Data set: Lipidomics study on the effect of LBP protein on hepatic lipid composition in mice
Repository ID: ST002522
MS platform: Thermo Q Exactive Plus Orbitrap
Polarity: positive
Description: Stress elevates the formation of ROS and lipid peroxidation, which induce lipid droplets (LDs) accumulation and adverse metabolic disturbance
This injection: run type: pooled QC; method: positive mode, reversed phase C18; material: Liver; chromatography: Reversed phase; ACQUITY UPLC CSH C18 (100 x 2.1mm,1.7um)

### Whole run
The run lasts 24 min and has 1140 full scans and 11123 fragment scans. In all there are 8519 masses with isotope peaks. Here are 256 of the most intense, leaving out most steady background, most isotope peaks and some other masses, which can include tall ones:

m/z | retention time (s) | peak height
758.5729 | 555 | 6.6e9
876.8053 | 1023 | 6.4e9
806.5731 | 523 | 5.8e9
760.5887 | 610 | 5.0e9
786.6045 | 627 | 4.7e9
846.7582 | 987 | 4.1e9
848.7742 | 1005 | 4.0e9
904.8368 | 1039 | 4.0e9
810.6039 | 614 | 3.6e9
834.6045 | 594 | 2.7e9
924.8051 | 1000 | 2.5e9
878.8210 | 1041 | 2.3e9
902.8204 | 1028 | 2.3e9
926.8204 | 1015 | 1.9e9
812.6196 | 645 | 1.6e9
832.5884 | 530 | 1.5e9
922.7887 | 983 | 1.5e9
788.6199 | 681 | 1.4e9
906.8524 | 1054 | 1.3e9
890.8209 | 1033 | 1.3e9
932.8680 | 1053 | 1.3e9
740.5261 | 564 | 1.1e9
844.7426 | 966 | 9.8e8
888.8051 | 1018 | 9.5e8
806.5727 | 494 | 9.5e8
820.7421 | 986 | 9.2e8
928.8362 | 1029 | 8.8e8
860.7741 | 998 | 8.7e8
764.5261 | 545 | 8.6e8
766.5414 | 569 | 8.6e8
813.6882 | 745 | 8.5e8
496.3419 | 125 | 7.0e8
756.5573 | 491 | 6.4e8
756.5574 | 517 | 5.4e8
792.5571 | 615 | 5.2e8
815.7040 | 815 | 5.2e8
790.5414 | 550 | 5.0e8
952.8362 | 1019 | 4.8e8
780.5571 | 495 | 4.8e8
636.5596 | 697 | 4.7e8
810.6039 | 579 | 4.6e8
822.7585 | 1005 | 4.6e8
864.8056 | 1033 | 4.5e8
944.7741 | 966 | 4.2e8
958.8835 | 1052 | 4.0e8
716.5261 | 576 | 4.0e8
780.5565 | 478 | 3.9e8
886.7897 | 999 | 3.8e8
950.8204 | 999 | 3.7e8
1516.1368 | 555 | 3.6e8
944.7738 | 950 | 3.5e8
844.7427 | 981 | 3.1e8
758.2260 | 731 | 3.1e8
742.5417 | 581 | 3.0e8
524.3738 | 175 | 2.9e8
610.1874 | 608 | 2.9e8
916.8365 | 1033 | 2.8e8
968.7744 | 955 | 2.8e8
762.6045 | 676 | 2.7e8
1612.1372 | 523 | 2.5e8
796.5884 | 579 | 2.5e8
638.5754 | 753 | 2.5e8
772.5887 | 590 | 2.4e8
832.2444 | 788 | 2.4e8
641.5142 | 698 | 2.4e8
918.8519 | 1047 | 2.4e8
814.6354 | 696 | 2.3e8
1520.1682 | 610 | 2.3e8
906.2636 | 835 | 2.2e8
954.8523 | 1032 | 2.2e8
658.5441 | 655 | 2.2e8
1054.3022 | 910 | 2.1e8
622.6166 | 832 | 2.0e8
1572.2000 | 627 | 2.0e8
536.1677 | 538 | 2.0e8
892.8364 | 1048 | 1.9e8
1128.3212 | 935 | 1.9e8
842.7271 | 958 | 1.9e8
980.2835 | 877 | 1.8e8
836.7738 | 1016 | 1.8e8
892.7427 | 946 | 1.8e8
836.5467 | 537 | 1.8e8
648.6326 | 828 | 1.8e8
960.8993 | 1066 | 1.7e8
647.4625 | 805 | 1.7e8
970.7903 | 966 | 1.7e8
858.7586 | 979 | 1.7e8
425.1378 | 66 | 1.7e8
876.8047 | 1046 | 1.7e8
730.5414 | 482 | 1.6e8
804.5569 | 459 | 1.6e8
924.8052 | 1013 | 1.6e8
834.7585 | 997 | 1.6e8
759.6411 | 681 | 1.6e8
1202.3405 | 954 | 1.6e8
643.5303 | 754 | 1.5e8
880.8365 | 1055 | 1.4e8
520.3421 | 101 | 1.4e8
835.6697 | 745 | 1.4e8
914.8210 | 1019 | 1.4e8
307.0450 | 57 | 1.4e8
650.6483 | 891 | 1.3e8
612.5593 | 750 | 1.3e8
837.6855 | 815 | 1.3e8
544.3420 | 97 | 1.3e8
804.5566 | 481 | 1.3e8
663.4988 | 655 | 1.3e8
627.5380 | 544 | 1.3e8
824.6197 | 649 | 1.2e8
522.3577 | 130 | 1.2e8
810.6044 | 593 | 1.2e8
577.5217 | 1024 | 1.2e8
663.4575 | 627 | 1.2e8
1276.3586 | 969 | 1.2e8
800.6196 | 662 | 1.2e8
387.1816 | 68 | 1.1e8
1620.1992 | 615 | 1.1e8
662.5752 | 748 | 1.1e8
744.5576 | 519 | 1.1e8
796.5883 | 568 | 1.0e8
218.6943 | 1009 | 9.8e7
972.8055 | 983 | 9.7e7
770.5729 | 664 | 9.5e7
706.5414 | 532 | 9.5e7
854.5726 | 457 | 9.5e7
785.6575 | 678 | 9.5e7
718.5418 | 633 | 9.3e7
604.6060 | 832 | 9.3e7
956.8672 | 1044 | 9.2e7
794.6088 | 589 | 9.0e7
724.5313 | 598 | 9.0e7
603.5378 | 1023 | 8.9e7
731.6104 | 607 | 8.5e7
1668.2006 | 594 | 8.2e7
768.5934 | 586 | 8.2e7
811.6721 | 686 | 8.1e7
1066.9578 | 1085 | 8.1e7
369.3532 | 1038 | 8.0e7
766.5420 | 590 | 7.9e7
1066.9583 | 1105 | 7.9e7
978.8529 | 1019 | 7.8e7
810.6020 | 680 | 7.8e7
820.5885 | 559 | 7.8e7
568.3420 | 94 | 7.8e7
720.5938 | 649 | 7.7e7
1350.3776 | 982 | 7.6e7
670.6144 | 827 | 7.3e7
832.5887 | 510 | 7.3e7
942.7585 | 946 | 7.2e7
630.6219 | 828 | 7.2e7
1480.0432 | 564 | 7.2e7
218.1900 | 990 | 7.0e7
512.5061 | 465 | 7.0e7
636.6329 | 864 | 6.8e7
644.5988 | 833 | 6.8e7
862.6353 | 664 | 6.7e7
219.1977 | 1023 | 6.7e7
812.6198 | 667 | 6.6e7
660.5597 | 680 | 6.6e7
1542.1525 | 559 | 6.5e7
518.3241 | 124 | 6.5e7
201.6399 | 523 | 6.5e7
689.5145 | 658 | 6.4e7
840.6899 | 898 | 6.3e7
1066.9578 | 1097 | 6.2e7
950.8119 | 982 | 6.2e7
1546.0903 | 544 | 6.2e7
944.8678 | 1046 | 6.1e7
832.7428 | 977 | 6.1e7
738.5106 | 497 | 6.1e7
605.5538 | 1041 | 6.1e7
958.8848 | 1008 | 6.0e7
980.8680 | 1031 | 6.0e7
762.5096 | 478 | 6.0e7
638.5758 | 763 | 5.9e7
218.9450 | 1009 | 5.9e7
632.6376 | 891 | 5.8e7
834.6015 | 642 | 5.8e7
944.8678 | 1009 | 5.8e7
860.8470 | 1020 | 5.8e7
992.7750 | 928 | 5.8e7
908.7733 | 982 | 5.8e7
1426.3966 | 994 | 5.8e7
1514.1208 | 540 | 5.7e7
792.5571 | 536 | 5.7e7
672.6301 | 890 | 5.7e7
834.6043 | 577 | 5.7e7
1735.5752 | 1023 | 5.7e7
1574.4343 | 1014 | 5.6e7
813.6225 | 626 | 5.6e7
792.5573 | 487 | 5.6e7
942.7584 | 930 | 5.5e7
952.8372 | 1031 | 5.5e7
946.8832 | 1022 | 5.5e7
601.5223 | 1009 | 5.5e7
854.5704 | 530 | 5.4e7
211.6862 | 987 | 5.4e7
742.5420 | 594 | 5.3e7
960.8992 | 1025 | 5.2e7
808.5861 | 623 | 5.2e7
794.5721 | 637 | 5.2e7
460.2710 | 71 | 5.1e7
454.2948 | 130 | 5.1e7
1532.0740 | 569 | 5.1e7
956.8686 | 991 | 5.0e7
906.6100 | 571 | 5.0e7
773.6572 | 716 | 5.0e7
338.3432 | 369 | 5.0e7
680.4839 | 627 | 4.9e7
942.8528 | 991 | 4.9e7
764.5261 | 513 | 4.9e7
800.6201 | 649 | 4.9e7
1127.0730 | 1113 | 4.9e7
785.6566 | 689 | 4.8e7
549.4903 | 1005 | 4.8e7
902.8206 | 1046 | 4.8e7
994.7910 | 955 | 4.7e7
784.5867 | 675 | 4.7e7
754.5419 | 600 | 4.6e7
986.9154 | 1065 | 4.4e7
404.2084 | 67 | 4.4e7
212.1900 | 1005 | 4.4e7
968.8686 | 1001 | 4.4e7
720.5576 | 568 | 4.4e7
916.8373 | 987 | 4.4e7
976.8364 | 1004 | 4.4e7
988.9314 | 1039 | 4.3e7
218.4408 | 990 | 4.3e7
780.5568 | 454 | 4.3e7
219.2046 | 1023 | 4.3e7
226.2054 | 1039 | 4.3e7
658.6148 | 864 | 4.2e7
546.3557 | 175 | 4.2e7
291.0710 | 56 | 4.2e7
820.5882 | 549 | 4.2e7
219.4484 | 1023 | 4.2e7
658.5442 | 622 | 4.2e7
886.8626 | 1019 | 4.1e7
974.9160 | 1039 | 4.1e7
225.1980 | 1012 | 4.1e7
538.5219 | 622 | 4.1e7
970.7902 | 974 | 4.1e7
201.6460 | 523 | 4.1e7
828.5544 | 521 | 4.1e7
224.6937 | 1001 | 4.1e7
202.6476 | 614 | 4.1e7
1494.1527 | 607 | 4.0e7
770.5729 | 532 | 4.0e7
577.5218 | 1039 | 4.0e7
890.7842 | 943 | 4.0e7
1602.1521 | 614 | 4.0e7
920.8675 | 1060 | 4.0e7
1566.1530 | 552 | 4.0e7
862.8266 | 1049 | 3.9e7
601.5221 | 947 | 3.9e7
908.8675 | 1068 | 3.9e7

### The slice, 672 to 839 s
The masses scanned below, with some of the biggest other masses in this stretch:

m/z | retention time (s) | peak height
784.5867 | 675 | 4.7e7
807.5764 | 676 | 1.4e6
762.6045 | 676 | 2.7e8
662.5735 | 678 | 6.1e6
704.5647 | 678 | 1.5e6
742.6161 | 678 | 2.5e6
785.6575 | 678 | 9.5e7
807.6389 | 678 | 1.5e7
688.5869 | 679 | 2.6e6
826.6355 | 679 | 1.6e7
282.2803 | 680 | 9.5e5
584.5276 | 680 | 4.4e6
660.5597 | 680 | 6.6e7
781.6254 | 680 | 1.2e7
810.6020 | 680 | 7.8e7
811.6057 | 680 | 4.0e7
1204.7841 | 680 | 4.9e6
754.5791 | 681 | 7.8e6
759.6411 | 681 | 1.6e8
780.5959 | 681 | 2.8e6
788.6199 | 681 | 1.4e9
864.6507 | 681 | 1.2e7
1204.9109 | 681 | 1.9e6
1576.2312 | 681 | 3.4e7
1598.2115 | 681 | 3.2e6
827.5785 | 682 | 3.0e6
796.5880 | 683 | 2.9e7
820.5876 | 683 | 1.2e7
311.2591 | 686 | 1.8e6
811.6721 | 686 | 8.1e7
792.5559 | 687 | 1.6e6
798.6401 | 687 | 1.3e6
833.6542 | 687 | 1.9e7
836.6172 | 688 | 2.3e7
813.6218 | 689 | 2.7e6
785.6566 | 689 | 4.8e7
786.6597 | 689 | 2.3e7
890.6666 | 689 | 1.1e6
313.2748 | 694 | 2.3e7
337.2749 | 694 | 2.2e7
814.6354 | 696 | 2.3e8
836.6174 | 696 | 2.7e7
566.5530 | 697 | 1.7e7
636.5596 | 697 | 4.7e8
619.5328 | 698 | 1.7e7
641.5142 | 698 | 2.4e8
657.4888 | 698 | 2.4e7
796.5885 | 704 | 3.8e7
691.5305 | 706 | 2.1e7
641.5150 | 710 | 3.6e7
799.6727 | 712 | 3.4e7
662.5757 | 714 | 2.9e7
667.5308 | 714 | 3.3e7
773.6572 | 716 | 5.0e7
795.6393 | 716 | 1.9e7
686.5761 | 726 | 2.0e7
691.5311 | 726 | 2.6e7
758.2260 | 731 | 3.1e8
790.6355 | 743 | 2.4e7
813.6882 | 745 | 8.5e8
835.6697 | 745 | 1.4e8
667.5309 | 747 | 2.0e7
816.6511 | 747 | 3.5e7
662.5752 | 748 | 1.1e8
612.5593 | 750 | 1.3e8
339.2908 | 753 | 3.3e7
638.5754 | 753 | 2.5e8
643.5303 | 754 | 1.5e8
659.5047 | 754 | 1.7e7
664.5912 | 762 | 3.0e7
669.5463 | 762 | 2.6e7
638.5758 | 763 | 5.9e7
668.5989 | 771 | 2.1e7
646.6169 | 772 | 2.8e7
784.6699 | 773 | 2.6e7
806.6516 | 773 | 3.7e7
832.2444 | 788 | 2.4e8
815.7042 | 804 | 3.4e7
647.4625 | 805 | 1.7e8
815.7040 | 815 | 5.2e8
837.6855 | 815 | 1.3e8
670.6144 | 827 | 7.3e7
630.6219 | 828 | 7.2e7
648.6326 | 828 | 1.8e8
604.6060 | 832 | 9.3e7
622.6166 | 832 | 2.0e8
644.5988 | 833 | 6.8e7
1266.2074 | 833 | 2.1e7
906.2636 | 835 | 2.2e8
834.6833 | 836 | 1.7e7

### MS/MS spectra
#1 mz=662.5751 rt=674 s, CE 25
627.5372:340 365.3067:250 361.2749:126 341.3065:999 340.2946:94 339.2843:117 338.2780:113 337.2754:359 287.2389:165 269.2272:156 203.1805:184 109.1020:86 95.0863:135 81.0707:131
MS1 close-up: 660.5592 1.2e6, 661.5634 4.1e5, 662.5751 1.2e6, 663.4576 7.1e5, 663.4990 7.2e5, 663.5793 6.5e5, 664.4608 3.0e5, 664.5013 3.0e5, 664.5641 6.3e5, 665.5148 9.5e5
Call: Lipid: DG 38:4 (C41H72O5, [M+NH4]+).
Peaks: 365.3067 = C23H41O3+; 341.3065 = C21H41O3+; 337.2754 = C21H37O3+; 287.2389 = C20H31O+; 203.1805 = C15H23+; 109.1020 = C8H13+; 95.0863 = C7H11+; 81.0707 = C6H9+

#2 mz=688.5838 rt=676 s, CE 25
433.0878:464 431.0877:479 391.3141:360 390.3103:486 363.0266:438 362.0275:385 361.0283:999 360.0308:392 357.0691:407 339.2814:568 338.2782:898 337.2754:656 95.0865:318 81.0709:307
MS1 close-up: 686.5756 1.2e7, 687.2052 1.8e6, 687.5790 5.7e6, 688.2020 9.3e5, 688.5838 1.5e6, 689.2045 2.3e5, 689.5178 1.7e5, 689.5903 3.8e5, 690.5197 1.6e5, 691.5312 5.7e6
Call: Small ions: 95.0865 C7H11+, 81.0709 C6H9+.

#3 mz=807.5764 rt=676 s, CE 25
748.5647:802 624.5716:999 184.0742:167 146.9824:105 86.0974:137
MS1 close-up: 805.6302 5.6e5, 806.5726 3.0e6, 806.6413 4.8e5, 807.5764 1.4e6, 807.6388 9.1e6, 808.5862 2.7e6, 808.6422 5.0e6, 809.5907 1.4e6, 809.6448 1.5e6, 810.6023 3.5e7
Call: Probably PC 38:6, C46H80NO8P, as [M+H]+. What was isolated is the M+1 isotope of that ion. The spectrum may be mixed.

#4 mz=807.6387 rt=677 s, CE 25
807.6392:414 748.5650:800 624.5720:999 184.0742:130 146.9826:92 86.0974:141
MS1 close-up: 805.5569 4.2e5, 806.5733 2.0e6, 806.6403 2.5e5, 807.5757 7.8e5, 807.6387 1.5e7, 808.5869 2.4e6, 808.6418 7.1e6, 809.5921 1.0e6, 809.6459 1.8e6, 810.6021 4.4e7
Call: [M+Na]+ of SM 40:2;O2, C45H89N2O6P.
Peaks: 807.6392 = precursor; 748.5650 = C42H80NNaO6P+ (loss of C3H9N); 624.5720 = C40H75NNaO2+; 146.9826 = C2H5NaO4P+; 86.0974 = C5H12N+

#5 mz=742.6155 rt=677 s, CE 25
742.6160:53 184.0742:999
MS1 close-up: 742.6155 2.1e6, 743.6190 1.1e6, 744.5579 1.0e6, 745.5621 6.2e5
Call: Best ion formula, uncertain: C43H85NO6P+. Another ion of the same compound would help confirm this.
Peaks: 742.6160 = precursor; 184.0742 = C5H15NO4P+

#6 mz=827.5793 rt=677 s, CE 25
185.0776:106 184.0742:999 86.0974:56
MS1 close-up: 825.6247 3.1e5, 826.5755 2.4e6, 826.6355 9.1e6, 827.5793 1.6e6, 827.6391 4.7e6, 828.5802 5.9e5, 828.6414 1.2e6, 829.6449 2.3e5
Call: Best ion formula, uncertain: C47H82NNaO7P+. What was isolated is the M+1 isotope of that ion. The spectrum may be mixed.

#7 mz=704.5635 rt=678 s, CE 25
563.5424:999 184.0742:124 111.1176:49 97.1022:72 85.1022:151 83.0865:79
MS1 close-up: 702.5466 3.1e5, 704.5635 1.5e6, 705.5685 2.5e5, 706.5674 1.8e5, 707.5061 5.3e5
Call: Ion formula C39H79NO7P+; adduct and structure open.
Peaks: 563.5424 = C37H71O3+; 184.0742 = C5H15NO4P+; 111.1176 = C8H15+; 97.1022 = C7H13+; 85.1022 = C6H13+; 83.0865 = C6H11+

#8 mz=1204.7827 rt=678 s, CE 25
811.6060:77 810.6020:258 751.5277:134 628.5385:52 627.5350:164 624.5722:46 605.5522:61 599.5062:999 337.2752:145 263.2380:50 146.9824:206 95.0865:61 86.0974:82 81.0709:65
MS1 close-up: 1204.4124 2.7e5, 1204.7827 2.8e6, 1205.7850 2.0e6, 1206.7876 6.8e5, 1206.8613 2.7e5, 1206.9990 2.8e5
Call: Best ion formula, uncertain: C63H116NO16P2+. Another ion of the same compound would help confirm this. Much of the strong signal is not assigned to this ion.

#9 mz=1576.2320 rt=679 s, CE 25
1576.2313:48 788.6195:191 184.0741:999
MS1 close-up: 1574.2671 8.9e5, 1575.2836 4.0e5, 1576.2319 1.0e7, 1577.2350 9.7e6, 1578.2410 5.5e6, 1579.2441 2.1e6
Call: [2M+H]+ of PC 36:1, C44H86NO8P. Another ion of the same compound would help confirm this.
Peaks: 1576.2313 = precursor; 184.0741 = C5H15NO4P+

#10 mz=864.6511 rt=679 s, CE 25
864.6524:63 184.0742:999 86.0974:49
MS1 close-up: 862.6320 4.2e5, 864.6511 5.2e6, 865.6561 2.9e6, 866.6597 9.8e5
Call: Likely formula C50H90NO8P ([M+H]+, ion C50H91NO8P+). Class: Glycerophospholipids.
Peaks: 864.6524 = precursor; 184.0742 = C5H15NO4P+; 86.0974 = C5H12N+

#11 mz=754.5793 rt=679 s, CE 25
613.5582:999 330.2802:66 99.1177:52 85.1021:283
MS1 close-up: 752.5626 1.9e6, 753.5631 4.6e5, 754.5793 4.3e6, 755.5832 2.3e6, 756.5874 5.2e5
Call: Ion formula C43H81NO7P+; adduct and structure open.
Peaks: 613.5582 = C41H73O3+; 99.1177 = C7H15+; 85.1021 = C6H13+

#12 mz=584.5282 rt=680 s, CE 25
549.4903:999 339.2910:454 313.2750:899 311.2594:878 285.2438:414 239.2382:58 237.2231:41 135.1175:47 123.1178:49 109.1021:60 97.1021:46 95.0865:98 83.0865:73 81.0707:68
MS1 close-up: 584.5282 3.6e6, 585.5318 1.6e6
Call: diacylglycerol; DG 32:1; C35H66O5; [M+NH4]+. Sum composition; the individual chains are not resolved.
Peaks: 549.4903 = C35H65O4+ (loss of H2O + NH3); 339.2910 = C21H39O3+; 285.2438 = C17H33O3+; 239.2382 = C16H31O+; 237.2231 = C16H29O+; 135.1175 = C10H15+; 123.1178 = C9H15+; 109.1021 = C8H13+; 97.1021 = C7H13+; 95.0865 = C7H11+; 83.0865 = C6H11+; 81.0707 = C6H9+

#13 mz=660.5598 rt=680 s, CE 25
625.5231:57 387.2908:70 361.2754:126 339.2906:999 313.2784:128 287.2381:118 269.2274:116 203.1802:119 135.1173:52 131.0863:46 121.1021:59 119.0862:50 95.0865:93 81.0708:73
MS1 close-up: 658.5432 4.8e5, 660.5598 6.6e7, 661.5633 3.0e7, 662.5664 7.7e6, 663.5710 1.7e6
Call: Lipid: DG 38:5 (C41H70O5, [M+NH4]+).
Peaks: 625.5231 = C41H69O4+ (loss of H2O + NH3); 361.2754 = C23H37O3+; 313.2784 = C22H35N+•; 203.1802 = C15H23+; 135.1173 = C10H15+; 131.0863 = C10H11+; 121.1021 = C9H13+; 119.0862 = C9H11+; 95.0865 = C7H11+; 81.0708 = C6H9+

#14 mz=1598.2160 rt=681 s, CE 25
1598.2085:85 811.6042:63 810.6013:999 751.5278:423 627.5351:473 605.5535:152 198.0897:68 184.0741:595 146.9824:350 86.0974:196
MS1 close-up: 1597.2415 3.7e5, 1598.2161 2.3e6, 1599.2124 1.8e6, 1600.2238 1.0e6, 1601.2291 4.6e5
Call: Comes out with scan 9, and the two masses fit one molecule, C44H86NO8P, as [2M+H]+ there and [2M+Na]+ here. So this ion is probably C88H172N2NaO16P2+.

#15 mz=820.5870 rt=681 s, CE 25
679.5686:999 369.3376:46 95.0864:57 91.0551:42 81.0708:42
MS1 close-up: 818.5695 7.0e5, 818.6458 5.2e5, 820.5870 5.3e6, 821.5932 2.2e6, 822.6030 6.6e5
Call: [M+H]+ of PE 42:6, C47H82NO8P (rule-based lipid annotation).
Peaks: 95.0864 = C7H11+; 91.0551 = C7H7+; 81.0708 = C6H9+

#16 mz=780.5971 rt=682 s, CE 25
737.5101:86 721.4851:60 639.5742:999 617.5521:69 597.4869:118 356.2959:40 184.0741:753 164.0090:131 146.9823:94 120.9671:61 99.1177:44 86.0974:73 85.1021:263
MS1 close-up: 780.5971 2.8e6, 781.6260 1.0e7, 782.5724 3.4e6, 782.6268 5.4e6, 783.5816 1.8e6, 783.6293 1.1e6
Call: Ion formula C45H83NO7P+; adduct and structure open.
Peaks: 639.5742 = C43H75O3+; 184.0741 = C5H15NO4P+; 99.1177 = C7H15+; 86.0974 = C5H12N+; 85.1021 = C6H13+

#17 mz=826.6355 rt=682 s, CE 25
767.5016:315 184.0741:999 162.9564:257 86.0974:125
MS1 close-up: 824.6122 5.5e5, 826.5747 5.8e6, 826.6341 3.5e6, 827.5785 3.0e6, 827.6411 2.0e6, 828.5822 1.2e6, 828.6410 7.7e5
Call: Likely formula C47H88NO8P ([M+H]+, ion C47H89NO8P+). The spectrum may be mixed.
Peaks: 184.0741 = C5H15NO4P+; 86.0974 = C5H12N+

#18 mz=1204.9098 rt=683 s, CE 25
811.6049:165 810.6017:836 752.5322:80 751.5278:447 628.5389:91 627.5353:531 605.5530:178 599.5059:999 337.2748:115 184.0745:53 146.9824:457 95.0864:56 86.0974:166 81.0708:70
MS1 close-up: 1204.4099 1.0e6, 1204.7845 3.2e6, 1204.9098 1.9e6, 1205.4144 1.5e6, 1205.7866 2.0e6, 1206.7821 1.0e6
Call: Small ions: 95.0864 C7H11+, 86.0974 C5H12N+, 81.0708 C6H9+. The spectrum may be mixed.

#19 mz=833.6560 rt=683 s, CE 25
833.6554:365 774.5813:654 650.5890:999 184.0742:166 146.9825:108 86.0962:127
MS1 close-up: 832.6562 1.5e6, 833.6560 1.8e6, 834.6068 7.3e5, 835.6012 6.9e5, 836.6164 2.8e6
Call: Likely formula C47H91N2O6P ([M+Na]+, ion C47H91N2NaO6P+).
Peaks: 833.6554 = precursor; 774.5813 = C44H82NNaO6P+ (loss of C3H9N); 146.9825 = C2H5NaO4P+; 86.0962 = C5H12N+

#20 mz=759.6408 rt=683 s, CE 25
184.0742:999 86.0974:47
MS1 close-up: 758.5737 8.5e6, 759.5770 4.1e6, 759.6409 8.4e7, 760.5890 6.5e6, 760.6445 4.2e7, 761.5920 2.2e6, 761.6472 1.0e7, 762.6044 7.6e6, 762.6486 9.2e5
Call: [M+H]+ of SM 38:1;O2, C43H87N2O6P.
Peaks: 184.0742 = C5H15NO4P+; 86.0974 = C5H12N+

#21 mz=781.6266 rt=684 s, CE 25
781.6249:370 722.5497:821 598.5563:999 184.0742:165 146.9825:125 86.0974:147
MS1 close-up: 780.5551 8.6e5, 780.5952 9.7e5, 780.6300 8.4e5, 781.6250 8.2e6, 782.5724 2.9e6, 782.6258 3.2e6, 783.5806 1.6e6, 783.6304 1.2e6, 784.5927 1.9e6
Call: Elutes with scan 20, and together they fit one molecule, C43H87N2O6P, as [M+H]+ there and [M+Na]+ here. That would make the ion C43H87N2NaO6P+.
Peaks: 781.6249 = precursor; 722.5497 = C40H78NNaO6P+ (loss of C3H9N); 598.5563 = C38H73NNaO2+; 146.9825 = C2H5NaO4P+; 86.0974 = C5H12N+

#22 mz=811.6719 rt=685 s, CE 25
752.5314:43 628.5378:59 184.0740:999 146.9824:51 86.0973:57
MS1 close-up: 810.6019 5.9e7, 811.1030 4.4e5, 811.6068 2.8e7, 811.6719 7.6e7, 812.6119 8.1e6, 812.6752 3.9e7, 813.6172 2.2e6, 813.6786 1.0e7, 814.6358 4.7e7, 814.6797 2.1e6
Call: Appears at about the same time as scan 19, and together they fit one molecule, C47H91N2O6P, as [M+Na]+ there and [M+H]+ here. [M+H]+ of SM 42:3;O2, C47H91N2O6P.
Peaks: 184.0740 = C5H15NO4P+; 86.0973 = C5H12N+

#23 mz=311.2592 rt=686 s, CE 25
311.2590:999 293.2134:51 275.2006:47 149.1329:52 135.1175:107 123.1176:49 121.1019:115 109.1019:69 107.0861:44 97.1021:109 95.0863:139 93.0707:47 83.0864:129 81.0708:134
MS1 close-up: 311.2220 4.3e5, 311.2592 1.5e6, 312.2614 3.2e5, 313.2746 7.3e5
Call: Ion formula C19H35O3+; adduct and structure open.
Peaks: 311.2590 = precursor; 149.1329 = C11H17+; 135.1175 = C10H15+; 123.1176 = C9H15+; 121.1019 = C9H13+; 109.1019 = C8H13+; 107.0861 = C8H11+; 97.1021 = C7H13+; 95.0863 = C7H11+; 93.0707 = C7H9+; 83.0864 = C6H11+; 81.0708 = C6H9+

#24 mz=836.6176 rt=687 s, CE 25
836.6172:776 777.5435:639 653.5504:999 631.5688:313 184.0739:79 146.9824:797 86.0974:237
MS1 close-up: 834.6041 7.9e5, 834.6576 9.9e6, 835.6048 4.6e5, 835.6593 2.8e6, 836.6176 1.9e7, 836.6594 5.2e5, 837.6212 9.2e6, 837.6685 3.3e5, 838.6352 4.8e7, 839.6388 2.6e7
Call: [M+Na]+ of PC 38:2, C46H88NO8P. Another ion of the same compound would help confirm this.
Peaks: 836.6172 = precursor; 146.9824 = C2H5NaO4P+; 86.0974 = C5H12N+

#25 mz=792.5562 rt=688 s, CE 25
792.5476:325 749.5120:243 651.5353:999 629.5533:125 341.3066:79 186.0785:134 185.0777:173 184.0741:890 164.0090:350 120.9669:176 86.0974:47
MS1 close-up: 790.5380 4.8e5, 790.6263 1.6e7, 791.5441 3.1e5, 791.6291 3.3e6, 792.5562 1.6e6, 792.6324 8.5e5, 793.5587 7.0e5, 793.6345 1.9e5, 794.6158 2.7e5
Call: Best ion formula, uncertain: C43H80NNaO8P+.
Peaks: 651.5353 = C41H72NaO4+; 341.3066 = C21H41O3+; 164.0090 = C2H8NNaO4P+; 86.0974 = C5H12N+

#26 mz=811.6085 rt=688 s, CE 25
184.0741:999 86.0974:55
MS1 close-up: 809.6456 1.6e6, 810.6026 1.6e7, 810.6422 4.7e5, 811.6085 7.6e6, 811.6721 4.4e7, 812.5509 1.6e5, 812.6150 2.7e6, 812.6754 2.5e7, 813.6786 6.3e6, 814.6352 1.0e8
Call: [M+H]+ of PC 38:4, C46H84NO8P. What was isolated is the M+1 isotope of that ion. The spectrum may be mixed.

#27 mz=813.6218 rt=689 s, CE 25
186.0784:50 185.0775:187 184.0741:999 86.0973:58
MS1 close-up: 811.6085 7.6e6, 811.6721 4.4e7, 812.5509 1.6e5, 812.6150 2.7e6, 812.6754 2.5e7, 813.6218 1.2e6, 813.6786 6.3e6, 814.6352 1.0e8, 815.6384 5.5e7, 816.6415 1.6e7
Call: [M+H]+ of PC 38:3, C46H86NO8P. What was isolated is the M+1 isotope of that ion. The spectrum may be mixed.

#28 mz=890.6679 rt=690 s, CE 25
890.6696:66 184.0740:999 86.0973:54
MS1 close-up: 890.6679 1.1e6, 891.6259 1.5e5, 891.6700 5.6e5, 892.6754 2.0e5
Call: Fragments are those of a phosphatidylcholine. Mass fits PC 44:6, C52H92NO8P, as [M+H]+.
Peaks: 890.6696 = precursor; 184.0740 = C5H15NO4P+; 86.0973 = C5H12N+

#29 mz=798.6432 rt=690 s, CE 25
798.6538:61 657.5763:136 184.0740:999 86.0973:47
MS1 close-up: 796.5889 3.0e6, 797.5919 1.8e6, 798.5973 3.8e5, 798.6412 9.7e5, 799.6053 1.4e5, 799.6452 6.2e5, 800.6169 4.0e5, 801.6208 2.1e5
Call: Level 3: PC O-38:3 | C46H88NO7P | [M+H]+.
Peaks: 184.0740 = C5H15NO4P+; 86.0973 = C5H12N+

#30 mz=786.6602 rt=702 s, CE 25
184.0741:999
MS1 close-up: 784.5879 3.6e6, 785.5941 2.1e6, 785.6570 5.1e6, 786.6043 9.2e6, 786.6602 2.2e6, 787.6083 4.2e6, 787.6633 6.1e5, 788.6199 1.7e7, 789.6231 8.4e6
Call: Probably SM 40:2;O2, C45H89N2O6P, as [M+H]+. What was isolated is the M+1 isotope of that ion. The spectrum may be mixed.

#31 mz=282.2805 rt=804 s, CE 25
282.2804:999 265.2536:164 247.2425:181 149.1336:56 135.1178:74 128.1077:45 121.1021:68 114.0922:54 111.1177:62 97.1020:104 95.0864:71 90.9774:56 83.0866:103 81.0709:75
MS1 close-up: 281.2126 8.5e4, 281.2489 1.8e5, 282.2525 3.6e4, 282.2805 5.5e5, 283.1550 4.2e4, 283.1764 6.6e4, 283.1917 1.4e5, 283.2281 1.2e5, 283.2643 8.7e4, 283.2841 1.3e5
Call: Ion formula C18H36NO+; adduct and structure open. Class: Fatty Acyls.
Peaks: 282.2804 = precursor; 149.1336 = C11H17+; 135.1178 = C10H15+; 128.1077 = C7H14NO+; 121.1021 = C9H13+; 114.0922 = C6H12NO+; 111.1177 = C8H15+; 97.1020 = C7H13+; 95.0864 = C7H11+; 83.0866 = C6H11+; 81.0709 = C6H9+

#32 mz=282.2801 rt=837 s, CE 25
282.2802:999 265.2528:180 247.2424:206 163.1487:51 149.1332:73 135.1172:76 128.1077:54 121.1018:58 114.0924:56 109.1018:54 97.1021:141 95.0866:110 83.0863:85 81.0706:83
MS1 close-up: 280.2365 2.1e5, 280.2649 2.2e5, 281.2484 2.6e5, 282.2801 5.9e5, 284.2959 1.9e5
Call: Ion formula C18H36NO+; adduct and structure open.
Peaks: 282.2802 = precursor; 149.1332 = C11H17+; 135.1172 = C10H15+; 128.1077 = C7H14NO+; 121.1018 = C9H13+; 114.0924 = C6H12NO+; 109.1018 = C8H13+; 97.1021 = C7H13+; 95.0866 = C7H11+; 83.0863 = C6H11+; 81.0706 = C6H9+

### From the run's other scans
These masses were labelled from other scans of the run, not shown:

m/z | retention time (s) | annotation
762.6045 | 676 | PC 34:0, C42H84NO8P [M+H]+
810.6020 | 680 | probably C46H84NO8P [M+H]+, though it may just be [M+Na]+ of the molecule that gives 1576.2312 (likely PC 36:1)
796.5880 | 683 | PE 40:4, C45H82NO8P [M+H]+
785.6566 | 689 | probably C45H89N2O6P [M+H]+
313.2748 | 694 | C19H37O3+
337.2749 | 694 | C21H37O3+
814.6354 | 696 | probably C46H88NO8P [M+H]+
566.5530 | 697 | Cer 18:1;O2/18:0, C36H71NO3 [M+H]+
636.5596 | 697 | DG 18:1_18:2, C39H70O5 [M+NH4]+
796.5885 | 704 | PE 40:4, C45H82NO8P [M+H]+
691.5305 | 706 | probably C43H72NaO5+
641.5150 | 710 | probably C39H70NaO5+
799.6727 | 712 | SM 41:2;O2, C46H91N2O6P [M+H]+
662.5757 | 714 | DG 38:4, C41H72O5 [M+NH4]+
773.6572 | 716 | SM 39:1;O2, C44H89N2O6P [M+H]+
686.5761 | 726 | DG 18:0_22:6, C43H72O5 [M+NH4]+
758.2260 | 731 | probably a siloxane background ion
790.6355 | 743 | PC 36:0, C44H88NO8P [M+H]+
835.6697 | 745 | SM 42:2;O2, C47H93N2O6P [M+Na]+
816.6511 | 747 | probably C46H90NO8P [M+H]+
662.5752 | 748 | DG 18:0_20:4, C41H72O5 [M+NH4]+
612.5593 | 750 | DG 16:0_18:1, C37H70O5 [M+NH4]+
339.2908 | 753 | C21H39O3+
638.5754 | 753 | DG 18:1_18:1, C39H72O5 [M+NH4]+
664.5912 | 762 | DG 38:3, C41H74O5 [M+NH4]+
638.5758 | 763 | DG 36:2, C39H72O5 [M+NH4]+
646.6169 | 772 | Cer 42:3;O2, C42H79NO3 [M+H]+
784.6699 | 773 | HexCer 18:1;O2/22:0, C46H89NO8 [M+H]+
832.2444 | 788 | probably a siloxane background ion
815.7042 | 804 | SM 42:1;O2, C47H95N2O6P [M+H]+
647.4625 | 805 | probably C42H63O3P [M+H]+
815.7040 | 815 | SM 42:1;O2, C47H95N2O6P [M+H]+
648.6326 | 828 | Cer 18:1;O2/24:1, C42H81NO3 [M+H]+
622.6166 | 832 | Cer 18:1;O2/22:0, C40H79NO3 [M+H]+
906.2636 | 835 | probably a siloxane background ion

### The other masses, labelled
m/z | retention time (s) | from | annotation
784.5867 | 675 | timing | probably [M+Na]+ of the molecule that gives 762.6045 (PC 34:0)
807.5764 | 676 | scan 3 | perhaps an isotope peak of C46H81NO8P+
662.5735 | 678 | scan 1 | DG 38:4, C41H72O5 [M+NH4]+
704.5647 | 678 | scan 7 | C39H79NO7P+
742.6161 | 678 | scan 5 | tentatively C43H85NO6P+
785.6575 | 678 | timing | probably [M+H]+ of the molecule that gives 807.6389 (SM 40:2;O2)
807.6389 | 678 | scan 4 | SM 40:2;O2, C45H89N2O6P [M+Na]+
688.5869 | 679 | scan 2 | no label
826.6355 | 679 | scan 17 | probably C47H88NO8P [M+H]+ (the spectrum may be mixed)
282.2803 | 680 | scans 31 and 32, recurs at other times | C18H36NO+ (perhaps background, or a peak's tail)
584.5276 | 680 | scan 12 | DG 32:1, C35H66O5 [M+NH4]+
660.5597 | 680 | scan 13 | DG 38:5, C41H70O5 [M+NH4]+
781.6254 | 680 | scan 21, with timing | probably [M+Na]+ of the molecule that gives 759.6411 (SM 38:1;O2)
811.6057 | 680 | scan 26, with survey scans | probably an isotope peak of 810.6020
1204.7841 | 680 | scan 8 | tentatively C63H116NO16P2+ (the spectrum may be mixed)
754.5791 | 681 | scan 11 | C43H81NO7P+
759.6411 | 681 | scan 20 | SM 38:1;O2, C43H87N2O6P [M+H]+
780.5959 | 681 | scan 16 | C45H83NO7P+
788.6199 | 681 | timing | probably [M+H]+ of the molecule that gives 1576.2312 (likely PC 36:1)
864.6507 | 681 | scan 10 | probably C50H90NO8P [M+H]+
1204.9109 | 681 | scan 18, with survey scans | probably an isotope peak of 1204.4089
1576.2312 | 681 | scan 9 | likely PC 36:1, C44H86NO8P [2M+H]+
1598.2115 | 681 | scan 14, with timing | probably [2M+Na]+ of the molecule that gives 1576.2312 (likely PC 36:1)
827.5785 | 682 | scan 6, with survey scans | probably an isotope peak of 826.5754
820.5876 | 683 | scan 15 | PE 42:6, C47H82NO8P [M+H]+
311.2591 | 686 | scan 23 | C19H35O3+
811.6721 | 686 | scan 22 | SM 42:3;O2, C47H91N2O6P [M+H]+
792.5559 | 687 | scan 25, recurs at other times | tentatively C43H80NNaO8P+ (perhaps background, or a peak's tail)
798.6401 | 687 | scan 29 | PC O-38:3, C46H88NO7P [M+H]+
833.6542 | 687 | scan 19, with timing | probably [M+Na]+ of the molecule that gives 811.6721 (SM 42:3;O2)
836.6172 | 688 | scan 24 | likely PC 38:2, C46H88NO8P [M+Na]+
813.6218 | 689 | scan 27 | perhaps an isotope peak of C46H87NO8P+
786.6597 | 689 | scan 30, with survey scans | probably an isotope peak of 785.6566
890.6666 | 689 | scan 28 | PC 44:6, C52H92NO8P [M+H]+
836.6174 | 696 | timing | probably [M+Na]+ of the molecule that gives 814.6354 (C46H88NO8P)
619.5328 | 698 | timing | probably [M+H]+ of the molecule that gives 636.5596 (DG 18:1_18:2)
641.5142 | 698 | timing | probably [M+Na]+ of the molecule that gives 636.5596 (DG 18:1_18:2)
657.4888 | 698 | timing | probably [M+K]+ of the molecule that gives 636.5596 (DG 18:1_18:2)
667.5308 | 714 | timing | probably [M+Na]+ of the molecule that gives 662.5757 (DG 38:4)
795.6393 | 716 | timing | probably [M+Na]+ of the molecule that gives 773.6572 (SM 39:1;O2)
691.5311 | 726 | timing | probably [M+Na]+ of the molecule that gives 686.5761 (DG 18:0_22:6)
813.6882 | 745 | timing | probably [M+H]+ of the molecule that gives 835.6697 (SM 42:2;O2)
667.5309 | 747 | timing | probably [M+Na]+ of the molecule that gives 662.5752 (DG 18:0_20:4)
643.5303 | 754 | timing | probably [M+Na]+ of the molecule that gives 638.5754 (DG 18:1_18:1)
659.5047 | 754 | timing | probably [M+K]+ of the molecule that gives 638.5754 (DG 18:1_18:1)
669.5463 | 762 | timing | probably [M+Na]+ of the molecule that gives 664.5912 (DG 38:3)
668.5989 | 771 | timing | probably [M+Na]+ of the molecule that gives 646.6169 (Cer 42:3;O2)
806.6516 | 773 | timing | probably [M+Na]+ of the molecule that gives 784.6699 (HexCer 18:1;O2/22:0)
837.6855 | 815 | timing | probably [M+Na]+ of the molecule that gives 815.7040 (SM 42:1;O2)
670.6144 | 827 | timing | probably [M+Na]+ of the molecule that gives 648.6326 (Cer 18:1;O2/24:1)
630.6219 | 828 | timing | probably [M+H-H2O]+ of the molecule that gives 648.6326 (Cer 18:1;O2/24:1)
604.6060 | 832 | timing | probably [M+H-H2O]+ of the molecule that gives 622.6166 (Cer 18:1;O2/22:0)
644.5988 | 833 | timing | probably [M+Na]+ of the molecule that gives 622.6166 (Cer 18:1;O2/22:0)
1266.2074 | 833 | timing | probably [2M+Na]+ of the molecule that gives 622.6166 (Cer 18:1;O2/22:0)
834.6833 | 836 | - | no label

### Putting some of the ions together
- At 676 s, 2 masses probably come from one molecule, PC 34:0 (C42H84NO8P): 762.6045 [M+H]+ and 784.5867 [M+Na]+.
- At 678 s, 2 masses probably come from one molecule, SM 40:2;O2 (C45H89N2O6P): 807.6389 [M+Na]+ and 785.6575 [M+H]+.
- At 681 s, 2 masses probably come from one molecule, SM 38:1;O2 (C43H87N2O6P): 759.6411 [M+H]+ and 781.6254 [M+Na]+.
- At 681 s, 3 masses probably come from one molecule, likely PC 36:1 (C44H86NO8P): 1576.2312 [2M+H]+, 788.6199 [M+H]+ and 1598.2115 [2M+Na]+.
- At 686 s, 2 masses probably come from one molecule, SM 42:3;O2 (C47H91N2O6P): 811.6721 [M+H]+ and 833.6542 [M+Na]+.
- At 696 s, 2 masses probably come from one molecule, C46H88NO8P: 814.6354 [M+H]+ and 836.6174 [M+Na]+.
- At 697 s, 4 masses probably come from one molecule, DG 18:1_18:2 (C39H70O5): 636.5596 [M+NH4]+, 619.5328 [M+H]+, 641.5142 [M+Na]+ and 657.4888 [M+K]+.
- At 714 s, 2 masses probably come from one molecule, DG 38:4 (C41H72O5): 662.5757 [M+NH4]+ and 667.5308 [M+Na]+.
- At 716 s, 2 masses probably come from one molecule, SM 39:1;O2 (C44H89N2O6P): 773.6572 [M+H]+ and 795.6393 [M+Na]+.
- At 726 s, 2 masses probably come from one molecule, DG 18:0_22:6 (C43H72O5): 686.5761 [M+NH4]+ and 691.5311 [M+Na]+.
- At 745 s, 2 masses probably come from one molecule, SM 42:2;O2 (C47H93N2O6P): 835.6697 [M+Na]+ and 813.6882 [M+H]+.
- At 748 s, 2 masses probably come from one molecule, DG 18:0_20:4 (C41H72O5): 662.5752 [M+NH4]+ and 667.5309 [M+Na]+.
- At 753 s, 3 masses probably come from one molecule, DG 18:1_18:1 (C39H72O5): 638.5754 [M+NH4]+, 643.5303 [M+Na]+ and 659.5047 [M+K]+.
- At 762 s, 2 masses probably come from one molecule, DG 38:3 (C41H74O5): 664.5912 [M+NH4]+ and 669.5463 [M+Na]+.
- At 772 s, 2 masses probably come from one molecule, Cer 42:3;O2 (C42H79NO3): 646.6169 [M+H]+ and 668.5989 [M+Na]+.
- At 773 s, 2 masses probably come from one molecule, HexCer 18:1;O2/22:0 (C46H89NO8): 784.6699 [M+H]+ and 806.6516 [M+Na]+.
- At 815 s, 2 masses probably come from one molecule, SM 42:1;O2 (C47H95N2O6P): 815.7040 [M+H]+ and 837.6855 [M+Na]+.
- At 828 s, 3 masses probably come from one molecule, Cer 18:1;O2/24:1 (C42H81NO3): 648.6326 [M+H]+, 670.6144 [M+Na]+ and 630.6219 [M+H-H2O]+.
- At 832 s, 4 masses probably come from one molecule, Cer 18:1;O2/22:0 (C40H79NO3): 622.6166 [M+H]+, 644.5988 [M+Na]+, 604.6060 [M+H-H2O]+ and 1266.2074 [2M+Na]+.